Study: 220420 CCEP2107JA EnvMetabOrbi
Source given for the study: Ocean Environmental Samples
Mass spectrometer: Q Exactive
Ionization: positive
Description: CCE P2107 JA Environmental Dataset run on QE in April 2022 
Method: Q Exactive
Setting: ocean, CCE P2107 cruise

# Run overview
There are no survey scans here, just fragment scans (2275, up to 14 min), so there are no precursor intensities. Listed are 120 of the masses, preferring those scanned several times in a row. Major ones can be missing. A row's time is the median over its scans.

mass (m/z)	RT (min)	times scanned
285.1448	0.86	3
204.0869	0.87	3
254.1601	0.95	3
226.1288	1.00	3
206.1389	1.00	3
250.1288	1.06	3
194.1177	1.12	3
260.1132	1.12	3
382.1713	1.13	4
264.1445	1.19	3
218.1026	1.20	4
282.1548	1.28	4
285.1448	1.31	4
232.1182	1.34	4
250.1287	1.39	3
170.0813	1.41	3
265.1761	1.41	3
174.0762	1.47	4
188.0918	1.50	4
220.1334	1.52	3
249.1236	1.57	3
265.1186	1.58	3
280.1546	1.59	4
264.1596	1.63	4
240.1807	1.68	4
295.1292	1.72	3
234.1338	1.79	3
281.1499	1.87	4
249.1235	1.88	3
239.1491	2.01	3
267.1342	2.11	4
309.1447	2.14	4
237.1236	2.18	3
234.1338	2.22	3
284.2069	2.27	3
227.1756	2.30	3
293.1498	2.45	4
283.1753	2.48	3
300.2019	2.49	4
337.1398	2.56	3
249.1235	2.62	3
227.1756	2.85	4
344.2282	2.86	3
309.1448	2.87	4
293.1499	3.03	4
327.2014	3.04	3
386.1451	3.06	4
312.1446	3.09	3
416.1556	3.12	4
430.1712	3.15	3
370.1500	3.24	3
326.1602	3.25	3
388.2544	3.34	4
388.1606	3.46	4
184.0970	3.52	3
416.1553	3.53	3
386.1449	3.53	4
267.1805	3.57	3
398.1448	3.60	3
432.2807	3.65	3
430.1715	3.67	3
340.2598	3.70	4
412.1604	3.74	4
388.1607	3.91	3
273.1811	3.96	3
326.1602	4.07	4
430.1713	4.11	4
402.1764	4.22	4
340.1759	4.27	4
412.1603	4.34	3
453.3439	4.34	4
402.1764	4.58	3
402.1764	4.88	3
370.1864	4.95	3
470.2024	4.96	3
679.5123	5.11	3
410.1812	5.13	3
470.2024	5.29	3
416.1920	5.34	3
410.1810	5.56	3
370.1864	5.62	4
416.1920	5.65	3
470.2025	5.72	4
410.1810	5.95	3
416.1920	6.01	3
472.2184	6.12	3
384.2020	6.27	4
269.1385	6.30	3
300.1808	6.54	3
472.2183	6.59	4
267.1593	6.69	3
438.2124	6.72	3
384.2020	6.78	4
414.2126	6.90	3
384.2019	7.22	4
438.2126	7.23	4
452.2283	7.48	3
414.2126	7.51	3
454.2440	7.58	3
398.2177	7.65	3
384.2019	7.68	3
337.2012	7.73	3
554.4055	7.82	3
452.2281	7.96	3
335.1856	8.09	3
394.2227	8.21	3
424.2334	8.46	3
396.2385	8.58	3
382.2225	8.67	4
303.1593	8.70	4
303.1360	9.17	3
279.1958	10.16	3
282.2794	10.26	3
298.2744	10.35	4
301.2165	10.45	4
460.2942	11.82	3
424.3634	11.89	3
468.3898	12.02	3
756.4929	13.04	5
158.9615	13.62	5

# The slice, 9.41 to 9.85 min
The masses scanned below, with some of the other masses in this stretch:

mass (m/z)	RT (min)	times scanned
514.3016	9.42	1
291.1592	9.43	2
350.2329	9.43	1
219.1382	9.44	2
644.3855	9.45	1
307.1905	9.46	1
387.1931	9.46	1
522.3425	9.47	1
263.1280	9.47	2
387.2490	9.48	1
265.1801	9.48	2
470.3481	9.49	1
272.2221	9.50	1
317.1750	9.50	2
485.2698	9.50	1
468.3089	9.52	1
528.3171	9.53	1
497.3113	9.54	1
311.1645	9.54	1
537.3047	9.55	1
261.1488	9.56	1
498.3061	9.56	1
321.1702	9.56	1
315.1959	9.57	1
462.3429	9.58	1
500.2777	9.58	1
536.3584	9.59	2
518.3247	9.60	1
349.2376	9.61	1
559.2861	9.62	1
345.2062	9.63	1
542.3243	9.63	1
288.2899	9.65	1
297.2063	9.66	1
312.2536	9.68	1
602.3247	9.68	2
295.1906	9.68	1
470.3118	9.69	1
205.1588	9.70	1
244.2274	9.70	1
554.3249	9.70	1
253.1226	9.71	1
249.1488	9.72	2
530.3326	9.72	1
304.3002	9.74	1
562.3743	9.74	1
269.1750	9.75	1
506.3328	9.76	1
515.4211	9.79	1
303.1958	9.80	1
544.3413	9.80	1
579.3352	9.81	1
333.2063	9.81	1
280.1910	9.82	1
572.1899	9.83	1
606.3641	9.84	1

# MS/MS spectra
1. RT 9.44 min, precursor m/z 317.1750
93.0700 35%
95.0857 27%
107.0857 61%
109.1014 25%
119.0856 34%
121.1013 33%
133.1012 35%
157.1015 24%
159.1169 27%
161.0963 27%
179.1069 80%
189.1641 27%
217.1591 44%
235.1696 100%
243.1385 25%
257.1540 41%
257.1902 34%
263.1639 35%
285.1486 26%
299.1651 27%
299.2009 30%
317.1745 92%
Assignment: Composition C19H25O4+; not identified further.
Peak assignments: 317.1745: C19H25O4+ precursor | 299.1651: C19H23O3+ (loss of H2O) | 285.1486: C18H21O3+ (loss of CH4O) | 263.1639: C16H23O3+ (loss of C3H2O) | 257.1540: C17H21O2+ (loss of C2H4O2) | 243.1385: C16H19O2+ (loss of C3H6O2) | 235.1696: C15H23O2+ (loss of C4H2O2) | 217.1591: C15H21O+ | 189.1641: C14H21+ | 179.1069: C11H15O2+ | 161.0963: C11H13O+ | 159.1169: C12H15+ | 157.1015: C12H13+ | 133.1012: C10H13+ | 121.1013: C9H13+ | 119.0856: C9H11+ | 109.1014: C8H13+ | 107.0857: C8H11+ | 95.0857: C7H11+ | 93.0700: C7H9+

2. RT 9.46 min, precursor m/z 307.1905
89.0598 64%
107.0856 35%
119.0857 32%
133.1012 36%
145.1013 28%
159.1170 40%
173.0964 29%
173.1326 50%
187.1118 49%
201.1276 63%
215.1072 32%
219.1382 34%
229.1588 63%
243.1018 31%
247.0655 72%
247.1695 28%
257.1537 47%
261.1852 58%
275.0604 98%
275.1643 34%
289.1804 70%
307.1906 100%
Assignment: Composition C18H27O4+; not identified further.
Peak assignments: 307.1906: C18H27O4+ precursor | 289.1804: C18H25O3+ (loss of H2O) | 275.1643: C17H23O3+ (loss of CH4O) | 261.1852: C17H25O2+ (loss of CH2O2) | 257.1537: C17H21O2+ | 247.1695: C16H23O2+ (loss of C2H4O2) | 229.1588: C16H21O+ (loss of C2H6O3) | 219.1382: C14H19O2+ (loss of C4H8O2) | 201.1276: C14H17O+ | 187.1118: C13H15O+ | 173.1326: C13H17+ | 173.0964: C12H13O+ | 159.1170: C12H15+ | 145.1013: C11H13+ | 133.1012: C10H13+ | 119.0857: C9H11+ | 107.0856: C8H11+

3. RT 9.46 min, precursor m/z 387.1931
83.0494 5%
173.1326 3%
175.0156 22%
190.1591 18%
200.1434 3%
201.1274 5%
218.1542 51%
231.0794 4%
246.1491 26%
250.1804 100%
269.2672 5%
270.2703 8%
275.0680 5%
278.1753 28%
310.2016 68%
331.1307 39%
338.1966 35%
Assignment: Ion formula probably C21H27N2O5+. A better scan would help confirm this.
Peak assignments: 278.1753: C16H24NO3+ | 250.1804: C15H24NO2+ | 246.1491: C15H20NO2+ | 218.1542: C14H20NO+ | 201.1274: C14H17O+ | 190.1591: C13H20N+ | 83.0494: C5H7O+

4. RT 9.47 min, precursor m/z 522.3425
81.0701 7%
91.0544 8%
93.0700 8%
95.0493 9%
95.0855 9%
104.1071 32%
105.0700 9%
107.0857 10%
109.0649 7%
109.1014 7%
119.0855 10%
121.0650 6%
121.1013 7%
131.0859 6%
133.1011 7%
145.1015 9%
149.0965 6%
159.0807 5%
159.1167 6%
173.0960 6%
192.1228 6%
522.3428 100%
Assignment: Composition C29H48NO7+; not identified further.
Peak assignments: 522.3428: C29H48NO7+ precursor | 192.1228: C8H18NO4+ | 173.0960: C12H13O+ | 159.1167: C12H15+ | 159.0807: C11H11O+ | 149.0965: C10H13O+ | 145.1015: C11H13+ | 133.1011: C10H13+ | 131.0859: C10H11+ | 121.1013: C9H13+ | 121.0650: C8H9O+ | 119.0855: C9H11+ | 109.1014: C8H13+ | 109.0649: C7H9O+ | 107.0857: C8H11+ | 105.0700: C8H9+ | 104.1071: C5H14NO+ | 95.0855: C7H11+ | 95.0493: C6H7O+ | 93.0700: C7H9+ | 91.0544: C7H7+ | 81.0701: C6H9+

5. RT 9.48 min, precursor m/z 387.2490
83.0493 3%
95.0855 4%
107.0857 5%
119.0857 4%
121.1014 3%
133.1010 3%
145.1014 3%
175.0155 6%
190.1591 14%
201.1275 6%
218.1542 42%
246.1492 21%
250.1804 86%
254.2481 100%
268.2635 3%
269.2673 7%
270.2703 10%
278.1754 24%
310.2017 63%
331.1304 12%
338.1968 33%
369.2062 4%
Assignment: Candidate ion formulas, none certain: C19H35N2O6+, score 0.19.

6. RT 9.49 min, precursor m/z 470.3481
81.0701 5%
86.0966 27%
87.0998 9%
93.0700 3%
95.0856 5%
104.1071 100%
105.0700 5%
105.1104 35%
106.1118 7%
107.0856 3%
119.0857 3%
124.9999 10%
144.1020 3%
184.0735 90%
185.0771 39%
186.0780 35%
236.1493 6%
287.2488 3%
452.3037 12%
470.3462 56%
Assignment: Fragments with one fitting formula: 105.0700 C8H9+, 104.1071 C5H14NO+, 95.0856 C7H11+, 86.0966 C5H12N+.

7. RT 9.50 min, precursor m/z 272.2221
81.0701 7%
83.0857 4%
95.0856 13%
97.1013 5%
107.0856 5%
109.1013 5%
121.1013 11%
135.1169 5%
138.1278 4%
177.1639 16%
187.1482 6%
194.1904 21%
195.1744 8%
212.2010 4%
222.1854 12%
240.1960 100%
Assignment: Composition C15H30NO3+; not identified further.
Peak assignments: 240.1960: C14H26NO2+ (loss of CH4O) | 222.1854: C14H24NO+ | 195.1744: C13H23O+ (loss of C2H7NO2) | 194.1904: C13H24N+ (loss of C2H6O3) | 187.1482: C14H19+ | 177.1639: C13H21+ | 135.1169: C10H15+ | 121.1013: C9H13+ | 109.1013: C8H13+ | 107.0856: C8H11+ | 97.1013: C7H13+ | 95.0856: C7H11+ | 81.0701: C6H9+

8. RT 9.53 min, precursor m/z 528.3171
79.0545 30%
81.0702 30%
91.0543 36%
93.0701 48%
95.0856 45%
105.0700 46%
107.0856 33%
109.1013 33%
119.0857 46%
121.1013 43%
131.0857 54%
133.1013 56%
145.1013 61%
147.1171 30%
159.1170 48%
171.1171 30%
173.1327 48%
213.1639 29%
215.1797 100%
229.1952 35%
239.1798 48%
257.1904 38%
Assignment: Ion formula probably C27H46NO9+.
Peak assignments: 257.1904: C18H25O+ | 239.1798: C18H23+ | 229.1952: C17H25+ | 215.1797: C16H23+ | 213.1639: C16H21+ | 173.1327: C13H17+ | 171.1171: C13H15+ | 159.1170: C12H15+ | 147.1171: C11H15+ | 145.1013: C11H13+ | 133.1013: C10H13+ | 131.0857: C10H11+ | 121.1013: C9H13+ | 119.0857: C9H11+ | 109.1013: C8H13+ | 107.0856: C8H11+ | 105.0700: C8H9+ | 95.0856: C7H11+ | 93.0701: C7H9+ | 91.0543: C7H7+ | 81.0702: C6H9+ | 79.0545: C6H7+

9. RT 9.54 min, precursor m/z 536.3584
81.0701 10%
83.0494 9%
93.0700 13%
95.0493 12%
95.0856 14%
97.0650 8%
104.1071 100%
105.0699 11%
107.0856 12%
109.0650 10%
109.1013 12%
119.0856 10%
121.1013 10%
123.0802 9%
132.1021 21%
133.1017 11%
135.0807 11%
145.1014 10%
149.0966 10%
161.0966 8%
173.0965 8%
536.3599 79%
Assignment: Likely LDGCC 20:5, CCC=CCC=CCC=CCC=CCC=CCCCC(=O)OCC(O)COC(OCC[N+](C)(C)C)C(=O)[O-] or a close isomer (C30H49NO7, [M+H]+).
Structure candidates for C30H49NO7 [M+H]+, most likely first: LDGCC 20:5, CCC=CCC=CCC=CCC=CCC=CCCCC(=O)OCC(O)COC(OCC[N+](C)(C)C)C(=O)[O-], p=0.22 | something else, p=0.78
Peak assignments: 536.3599: C30H50NO7+ precursor | 173.0965: C12H13O+ | 161.0966: C11H13O+ | 149.0966: C10H13O+ | 145.1014: C11H13+ | 135.0807: C9H11O+ | 133.1017: C10H13+ | 132.1021: C6H14NO2+ | 123.0802: C8H11O+ | 121.1013: C9H13+ | 119.0856: C9H11+ | 109.1013: C8H13+ | 109.0650: C7H9O+ | 107.0856: C8H11+ | 105.0699: C8H9+ | 104.1071: C5H14NO+ | 97.0650: C6H9O+ | 95.0856: C7H11+ | 95.0493: C6H7O+ | 93.0700: C7H9+ | 83.0494: C5H7O+ | 81.0701: C6H9+

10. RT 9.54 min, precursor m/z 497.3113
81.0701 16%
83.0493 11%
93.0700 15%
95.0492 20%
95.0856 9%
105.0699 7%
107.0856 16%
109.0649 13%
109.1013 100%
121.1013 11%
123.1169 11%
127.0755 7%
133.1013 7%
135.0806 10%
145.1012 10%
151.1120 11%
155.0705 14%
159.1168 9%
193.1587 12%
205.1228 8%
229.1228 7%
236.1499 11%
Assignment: C27H45O8+; most likely C27H44O8 as [M+H]+. No structure assigned.
Peak assignments: 229.1228: C15H17O2+ | 205.1228: C13H17O2+ | 193.1587: C13H21O+ | 159.1168: C12H15+ | 155.0705: C8H11O3+ | 151.1120: C10H15O+ | 145.1012: C11H13+ | 135.0806: C9H11O+ | 133.1013: C10H13+ | 127.0755: C7H11O2+ | 123.1169: C9H15+ | 121.1013: C9H13+ | 109.1013: C8H13+ | 109.0649: C7H9O+ | 107.0856: C8H11+ | 105.0699: C8H9+ | 95.0856: C7H11+ | 95.0492: C6H7O+ | 93.0700: C7H9+ | 83.0493: C5H7O+ | 81.0701: C6H9+

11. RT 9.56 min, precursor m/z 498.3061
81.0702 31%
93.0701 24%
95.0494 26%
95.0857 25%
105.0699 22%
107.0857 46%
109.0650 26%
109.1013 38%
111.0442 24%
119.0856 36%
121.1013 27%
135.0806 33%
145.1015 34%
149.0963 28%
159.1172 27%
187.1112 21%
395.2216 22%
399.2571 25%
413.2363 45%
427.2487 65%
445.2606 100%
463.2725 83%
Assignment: C26H44NO8+; most likely C26H40O8 as [M+NH4]+. No structure assigned.
Peak assignments: 427.2487: C26H35O5+ | 395.2216: C25H31O4+ | 187.1112: C13H15O+ | 159.1172: C12H15+ | 149.0963: C10H13O+ | 145.1015: C11H13+ | 135.0806: C9H11O+ | 121.1013: C9H13+ | 119.0856: C9H11+ | 111.0442: C6H7O2+ | 109.1013: C8H13+ | 109.0650: C7H9O+ | 107.0857: C8H11+ | 105.0699: C8H9+ | 95.0857: C7H11+ | 95.0494: C6H7O+ | 93.0701: C7H9+ | 81.0702: C6H9+

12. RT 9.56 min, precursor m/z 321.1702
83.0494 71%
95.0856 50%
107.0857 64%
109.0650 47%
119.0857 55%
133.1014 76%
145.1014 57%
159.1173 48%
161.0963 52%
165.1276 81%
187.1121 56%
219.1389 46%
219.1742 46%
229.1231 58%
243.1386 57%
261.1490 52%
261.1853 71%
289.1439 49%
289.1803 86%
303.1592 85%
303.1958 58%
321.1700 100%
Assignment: Composition C18H25O5+; not identified further.
Peak assignments: 321.1700: C18H25O5+ precursor | 303.1592: C18H23O4+ (loss of H2O) | 289.1439: C17H21O4+ (loss of CH4O) | 261.1490: C16H21O3+ (loss of C2H4O2) | 243.1386: C16H19O2+ (loss of C2H6O3) | 229.1231: C15H17O2+ (loss of C3H8O3) | 219.1742: C15H23O+ | 219.1389: C14H19O2+ | 187.1121: C13H15O+ | 165.1276: C11H17O+ | 161.0963: C11H13O+ | 159.1173: C12H15+ | 145.1014: C11H13+ | 133.1014: C10H13+ | 119.0857: C9H11+ | 109.0650: C7H9O+ | 107.0857: C8H11+ | 95.0856: C7H11+ | 83.0494: C5H7O+

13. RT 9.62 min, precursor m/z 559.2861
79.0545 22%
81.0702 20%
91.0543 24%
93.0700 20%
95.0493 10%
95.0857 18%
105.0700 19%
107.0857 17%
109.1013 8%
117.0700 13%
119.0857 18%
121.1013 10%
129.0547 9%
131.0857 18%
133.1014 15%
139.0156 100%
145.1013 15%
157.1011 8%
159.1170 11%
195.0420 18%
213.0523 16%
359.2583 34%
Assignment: Ion formula probably C28H48O7PS+.
Peak assignments: 359.2583: C23H35O3+ | 213.0523: C6H14O6P+ | 195.0420: C6H12O5P+ | 159.1170: C12H15+ | 157.1011: C12H13+ | 145.1013: C11H13+ | 139.0156: C3H8O4P+ | 133.1014: C10H13+ | 131.0857: C10H11+ | 129.0547: C6H9O3+ | 121.1013: C9H13+ | 119.0857: C9H11+ | 117.0700: C9H9+ | 109.1013: C8H13+ | 107.0857: C8H11+ | 105.0700: C8H9+ | 95.0857: C7H11+ | 95.0493: C6H7O+ | 93.0700: C7H9+ | 91.0543: C7H7+ | 81.0702: C6H9+ | 79.0545: C6H7+

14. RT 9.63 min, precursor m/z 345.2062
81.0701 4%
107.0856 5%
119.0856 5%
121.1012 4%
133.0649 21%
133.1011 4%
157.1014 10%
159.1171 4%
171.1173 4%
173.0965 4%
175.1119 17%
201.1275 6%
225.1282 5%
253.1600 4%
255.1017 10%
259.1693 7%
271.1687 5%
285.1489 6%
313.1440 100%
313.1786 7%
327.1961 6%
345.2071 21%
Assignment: Composition C21H29O4+; not identified further. Much of the strong signal is not assigned to this ion.

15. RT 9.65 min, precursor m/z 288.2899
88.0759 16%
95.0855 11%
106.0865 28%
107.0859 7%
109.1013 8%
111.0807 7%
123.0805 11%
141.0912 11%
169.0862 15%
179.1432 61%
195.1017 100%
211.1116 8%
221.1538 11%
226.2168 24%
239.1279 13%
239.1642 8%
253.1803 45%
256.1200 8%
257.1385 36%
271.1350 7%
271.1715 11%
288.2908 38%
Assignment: Ion formula probably C17H38NO2+. Much of the strong signal is not assigned to this ion.

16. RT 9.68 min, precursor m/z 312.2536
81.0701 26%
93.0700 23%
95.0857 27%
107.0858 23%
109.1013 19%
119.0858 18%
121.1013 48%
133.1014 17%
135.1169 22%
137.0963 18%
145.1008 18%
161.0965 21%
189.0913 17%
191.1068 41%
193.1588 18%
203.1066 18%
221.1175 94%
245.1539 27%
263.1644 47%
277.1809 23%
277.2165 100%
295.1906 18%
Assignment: C18H34NO3+; most likely C18H30O3 as [M+NH4]+. No structure assigned.
Peak assignments: 277.2165: C18H29O2+ (loss of H2O + NH3) | 193.1588: C13H21O+ | 161.0965: C11H13O+ | 145.1008: C11H13+ | 137.0963: C9H13O+ | 135.1169: C10H15+ | 133.1014: C10H13+ | 121.1013: C9H13+ | 119.0858: C9H11+ | 109.1013: C8H13+ | 107.0858: C8H11+ | 95.0857: C7H11+ | 93.0700: C7H9+ | 81.0701: C6H9+

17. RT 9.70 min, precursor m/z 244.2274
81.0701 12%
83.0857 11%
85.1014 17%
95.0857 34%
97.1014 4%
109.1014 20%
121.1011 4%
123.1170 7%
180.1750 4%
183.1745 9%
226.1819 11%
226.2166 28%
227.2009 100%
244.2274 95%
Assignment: Likely N-lauroylethanolamine, CCCCCCCCCCCC(=O)NCCO or a close isomer (C14H29NO2, [M+H]+).
Peak assignments: 244.2274: C14H30NO2+ precursor | 227.2009: C14H27O2+ (loss of NH3) | 226.2166: C14H28NO+ (loss of H2O) | 183.1745: C12H23O+ (loss of C2H7NO) | 123.1170: C9H15+ | 109.1014: C8H13+ | 97.1014: C7H13+ | 95.0857: C7H11+ | 85.1014: C6H13+ | 83.0857: C6H11+ | 81.0701: C6H9+

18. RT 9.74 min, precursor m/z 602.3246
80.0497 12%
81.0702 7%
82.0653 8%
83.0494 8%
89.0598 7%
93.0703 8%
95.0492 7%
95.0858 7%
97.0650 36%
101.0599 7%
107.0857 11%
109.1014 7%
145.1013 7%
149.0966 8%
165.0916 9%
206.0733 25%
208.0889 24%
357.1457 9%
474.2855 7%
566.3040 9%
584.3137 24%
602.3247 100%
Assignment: Losses from the precursor: H2O to 584.3137, 2 H2O to 566.3040. Candidate ion formulas, none certain: C33H49NO7P+, score 0.87. If right, neutral C33H48NO7P, [M+H]+. Assuming C33H49NO7P+: fragment formulas: 584.3137 C33H47NO6P+, 566.3040 C33H45NO5P+, 357.1457 C17H26O6P+, 165.0916 C10H13O2+, 149.0966 C10H13O+, 145.1013 C11H13+, 109.1014 C8H13+, 107.0857 C8H11+, 101.0599 C5H9O2+, 97.0650 C6H9O+, 95.0858 C7H11+, 95.0492 C6H7O+, 93.0703 C7H9+, 83.0494 C5H7O+, 82.0653 C5H8N+, 81.0702 C6H9+, 80.0497 C5H6N+.

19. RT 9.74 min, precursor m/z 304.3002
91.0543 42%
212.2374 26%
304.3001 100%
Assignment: [M]+ of C21H38N: Benzododecinium, CCCCCCCCCCCC[N+](C)(C)Cc1ccccc1, or an isomer much like it. Class: Benzene and substituted derivatives.
Peak assignments: 304.3001: C21H38N+ precursor | 212.2374: C14H30N+ (loss of C7H8) | 91.0543: C7H7+

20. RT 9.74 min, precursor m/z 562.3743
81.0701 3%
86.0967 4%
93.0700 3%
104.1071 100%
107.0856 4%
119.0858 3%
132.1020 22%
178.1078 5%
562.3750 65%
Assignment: [M+H]+ of C32H51NO7; a weak lead is LDGCC 22:6, CCC=CCC=CCC=CCC=CCC=CCC=CCCC(=O)OCC(O)COC(OCC[N+](C)(C)C)C(=O)[O-] or something close to it.
Peak assignments: 562.3750: C32H52NO7+ precursor | 178.1078: C7H16NO4+ | 132.1020: C6H14NO2+ | 104.1071: C5H14NO+ | 86.0967: C5H12N+

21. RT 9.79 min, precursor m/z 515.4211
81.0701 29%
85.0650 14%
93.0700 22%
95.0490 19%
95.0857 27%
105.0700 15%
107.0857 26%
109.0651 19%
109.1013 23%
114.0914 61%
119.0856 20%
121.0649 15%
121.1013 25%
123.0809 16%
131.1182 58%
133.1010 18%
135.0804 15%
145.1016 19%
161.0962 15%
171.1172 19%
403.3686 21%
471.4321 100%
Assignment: C32H55N2O3+; most likely C32H54N2O3 as [M+H]+. No structure assigned.
Peak assignments: 471.4321: C31H55N2O+ (loss of CO2) | 403.3686: C26H47N2O+ | 171.1172: C13H15+ | 161.0962: C11H13O+ | 145.1016: C11H13+ | 135.0804: C9H11O+ | 133.1010: C10H13+ | 131.1182: C6H15N2O+ | 123.0809: C8H11O+ | 121.1013: C9H13+ | 121.0649: C8H9O+ | 119.0856: C9H11+ | 114.0914: C6H12NO+ | 109.1013: C8H13+ | 109.0651: C7H9O+ | 107.0857: C8H11+ | 105.0700: C8H9+ | 95.0857: C7H11+ | 95.0490: C6H7O+ | 93.0700: C7H9+ | 85.0650: C5H9O+ | 81.0701: C6H9+

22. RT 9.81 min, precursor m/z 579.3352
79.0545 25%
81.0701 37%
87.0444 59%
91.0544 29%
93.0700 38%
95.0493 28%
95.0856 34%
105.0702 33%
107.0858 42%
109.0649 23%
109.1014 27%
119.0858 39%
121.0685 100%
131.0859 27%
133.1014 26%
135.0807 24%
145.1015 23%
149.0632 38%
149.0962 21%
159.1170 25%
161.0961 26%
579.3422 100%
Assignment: Candidate ion formulas, none certain: C32H51O7S+, score 0.80. Assuming C32H51O7S+: assigned ions: 161.0961 C11H13O+, 159.1170 C12H15+, 149.0962 C10H13O+, 149.0632 C6H13O2S+, 145.1015 C11H13+, 135.0807 C9H11O+, 133.1014 C10H13+, 131.0859 C10H11+, 121.0685 C5H13OS+, 119.0858 C9H11+, 109.1014 C8H13+, 109.0649 C7H9O+, 107.0858 C8H11+, 105.0702 C8H9+, 95.0856 C7H11+, 95.0493 C6H7O+, 93.0700 C7H9+, 91.0544 C7H7+, 87.0444 C4H7O2+, 81.0701 C6H9+, 79.0545 C6H7+.

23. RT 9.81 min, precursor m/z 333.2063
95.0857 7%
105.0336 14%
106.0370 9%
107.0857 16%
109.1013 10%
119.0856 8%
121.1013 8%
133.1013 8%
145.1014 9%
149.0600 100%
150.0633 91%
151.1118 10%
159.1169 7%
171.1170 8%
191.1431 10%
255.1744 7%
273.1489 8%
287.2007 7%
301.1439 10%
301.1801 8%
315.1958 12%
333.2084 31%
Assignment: C20H29O4+; most likely C20H28O4 as [M+H]+. No structure assigned.
Peak assignments: 333.2084: C20H29O4+ precursor | 315.1958: C20H27O3+ (loss of H2O) | 301.1801: C19H25O3+ (loss of CH4O) | 287.2007: C19H27O2+ (loss of CH2O2) | 273.1489: C17H21O3+ (loss of C3H8O) | 255.1744: C18H23O+ (loss of C2H6O3) | 191.1431: C13H19O+ | 171.1170: C13H15+ | 159.1169: C12H15+ | 151.1118: C10H15O+ | 149.0600: C9H9O2+ | 145.1014: C11H13+ | 133.1013: C10H13+ | 121.1013: C9H13+ | 119.0856: C9H11+ | 109.1013: C8H13+ | 107.0857: C8H11+ | 105.0336: C7H5O+ | 95.0857: C7H11+

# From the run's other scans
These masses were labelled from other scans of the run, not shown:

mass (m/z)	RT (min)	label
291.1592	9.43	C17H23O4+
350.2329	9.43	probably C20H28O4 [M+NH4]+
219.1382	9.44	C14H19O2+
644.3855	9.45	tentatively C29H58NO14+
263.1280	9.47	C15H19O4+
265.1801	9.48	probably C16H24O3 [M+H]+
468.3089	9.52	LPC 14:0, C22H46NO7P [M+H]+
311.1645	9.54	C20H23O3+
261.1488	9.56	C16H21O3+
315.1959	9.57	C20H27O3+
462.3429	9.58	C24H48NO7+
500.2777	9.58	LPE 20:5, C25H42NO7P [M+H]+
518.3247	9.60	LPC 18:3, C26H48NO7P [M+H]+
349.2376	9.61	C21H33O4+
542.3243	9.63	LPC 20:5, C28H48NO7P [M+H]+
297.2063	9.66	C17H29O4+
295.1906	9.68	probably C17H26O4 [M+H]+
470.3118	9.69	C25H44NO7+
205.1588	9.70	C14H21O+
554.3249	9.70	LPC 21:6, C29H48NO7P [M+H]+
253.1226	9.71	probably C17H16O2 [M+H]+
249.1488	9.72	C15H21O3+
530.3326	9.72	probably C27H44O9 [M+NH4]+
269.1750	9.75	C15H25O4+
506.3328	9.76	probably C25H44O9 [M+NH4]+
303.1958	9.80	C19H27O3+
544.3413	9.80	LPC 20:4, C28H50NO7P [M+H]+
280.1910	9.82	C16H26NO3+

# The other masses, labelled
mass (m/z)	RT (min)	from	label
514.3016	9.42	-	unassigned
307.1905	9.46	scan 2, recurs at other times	C18H27O4+ (perhaps background, or a peak's tail)
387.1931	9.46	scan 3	tentatively C21H27N2O5+
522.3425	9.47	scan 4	C29H48NO7+
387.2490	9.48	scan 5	unassigned
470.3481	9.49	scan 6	unassigned
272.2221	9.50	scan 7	C15H30NO3+
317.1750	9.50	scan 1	C19H25O4+
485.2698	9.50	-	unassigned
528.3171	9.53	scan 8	tentatively C27H46NO9+
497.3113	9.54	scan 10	probably C27H44O8 [M+H]+
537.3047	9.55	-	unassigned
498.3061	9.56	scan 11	probably C26H40O8 [M+NH4]+
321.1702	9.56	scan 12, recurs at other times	C18H25O5+ (perhaps background, or a peak's tail)
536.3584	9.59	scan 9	likely LDGCC 20:5 or an isomer, C30H49NO7 [M+H]+
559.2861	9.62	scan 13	tentatively C28H48O7PS+
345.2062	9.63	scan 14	probably C21H29O4+ (the spectrum may be mixed)
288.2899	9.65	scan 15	tentatively C17H38NO2+ (the spectrum may be mixed)
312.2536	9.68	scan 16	probably C18H30O3 [M+NH4]+
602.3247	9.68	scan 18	unassigned
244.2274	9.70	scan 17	likely N-lauroylethanolamine or an isomer, C14H29NO2 [M+H]+
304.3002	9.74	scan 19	Benzododecinium or an isomer, C21H38N [M]+, usually a lab contaminant
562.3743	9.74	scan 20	tentatively LDGCC 22:6 or an isomer, C32H51NO7 [M+H]+
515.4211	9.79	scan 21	probably C32H54N2O3 [M+H]+
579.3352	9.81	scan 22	unassigned
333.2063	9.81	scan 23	probably C20H28O4 [M+H]+
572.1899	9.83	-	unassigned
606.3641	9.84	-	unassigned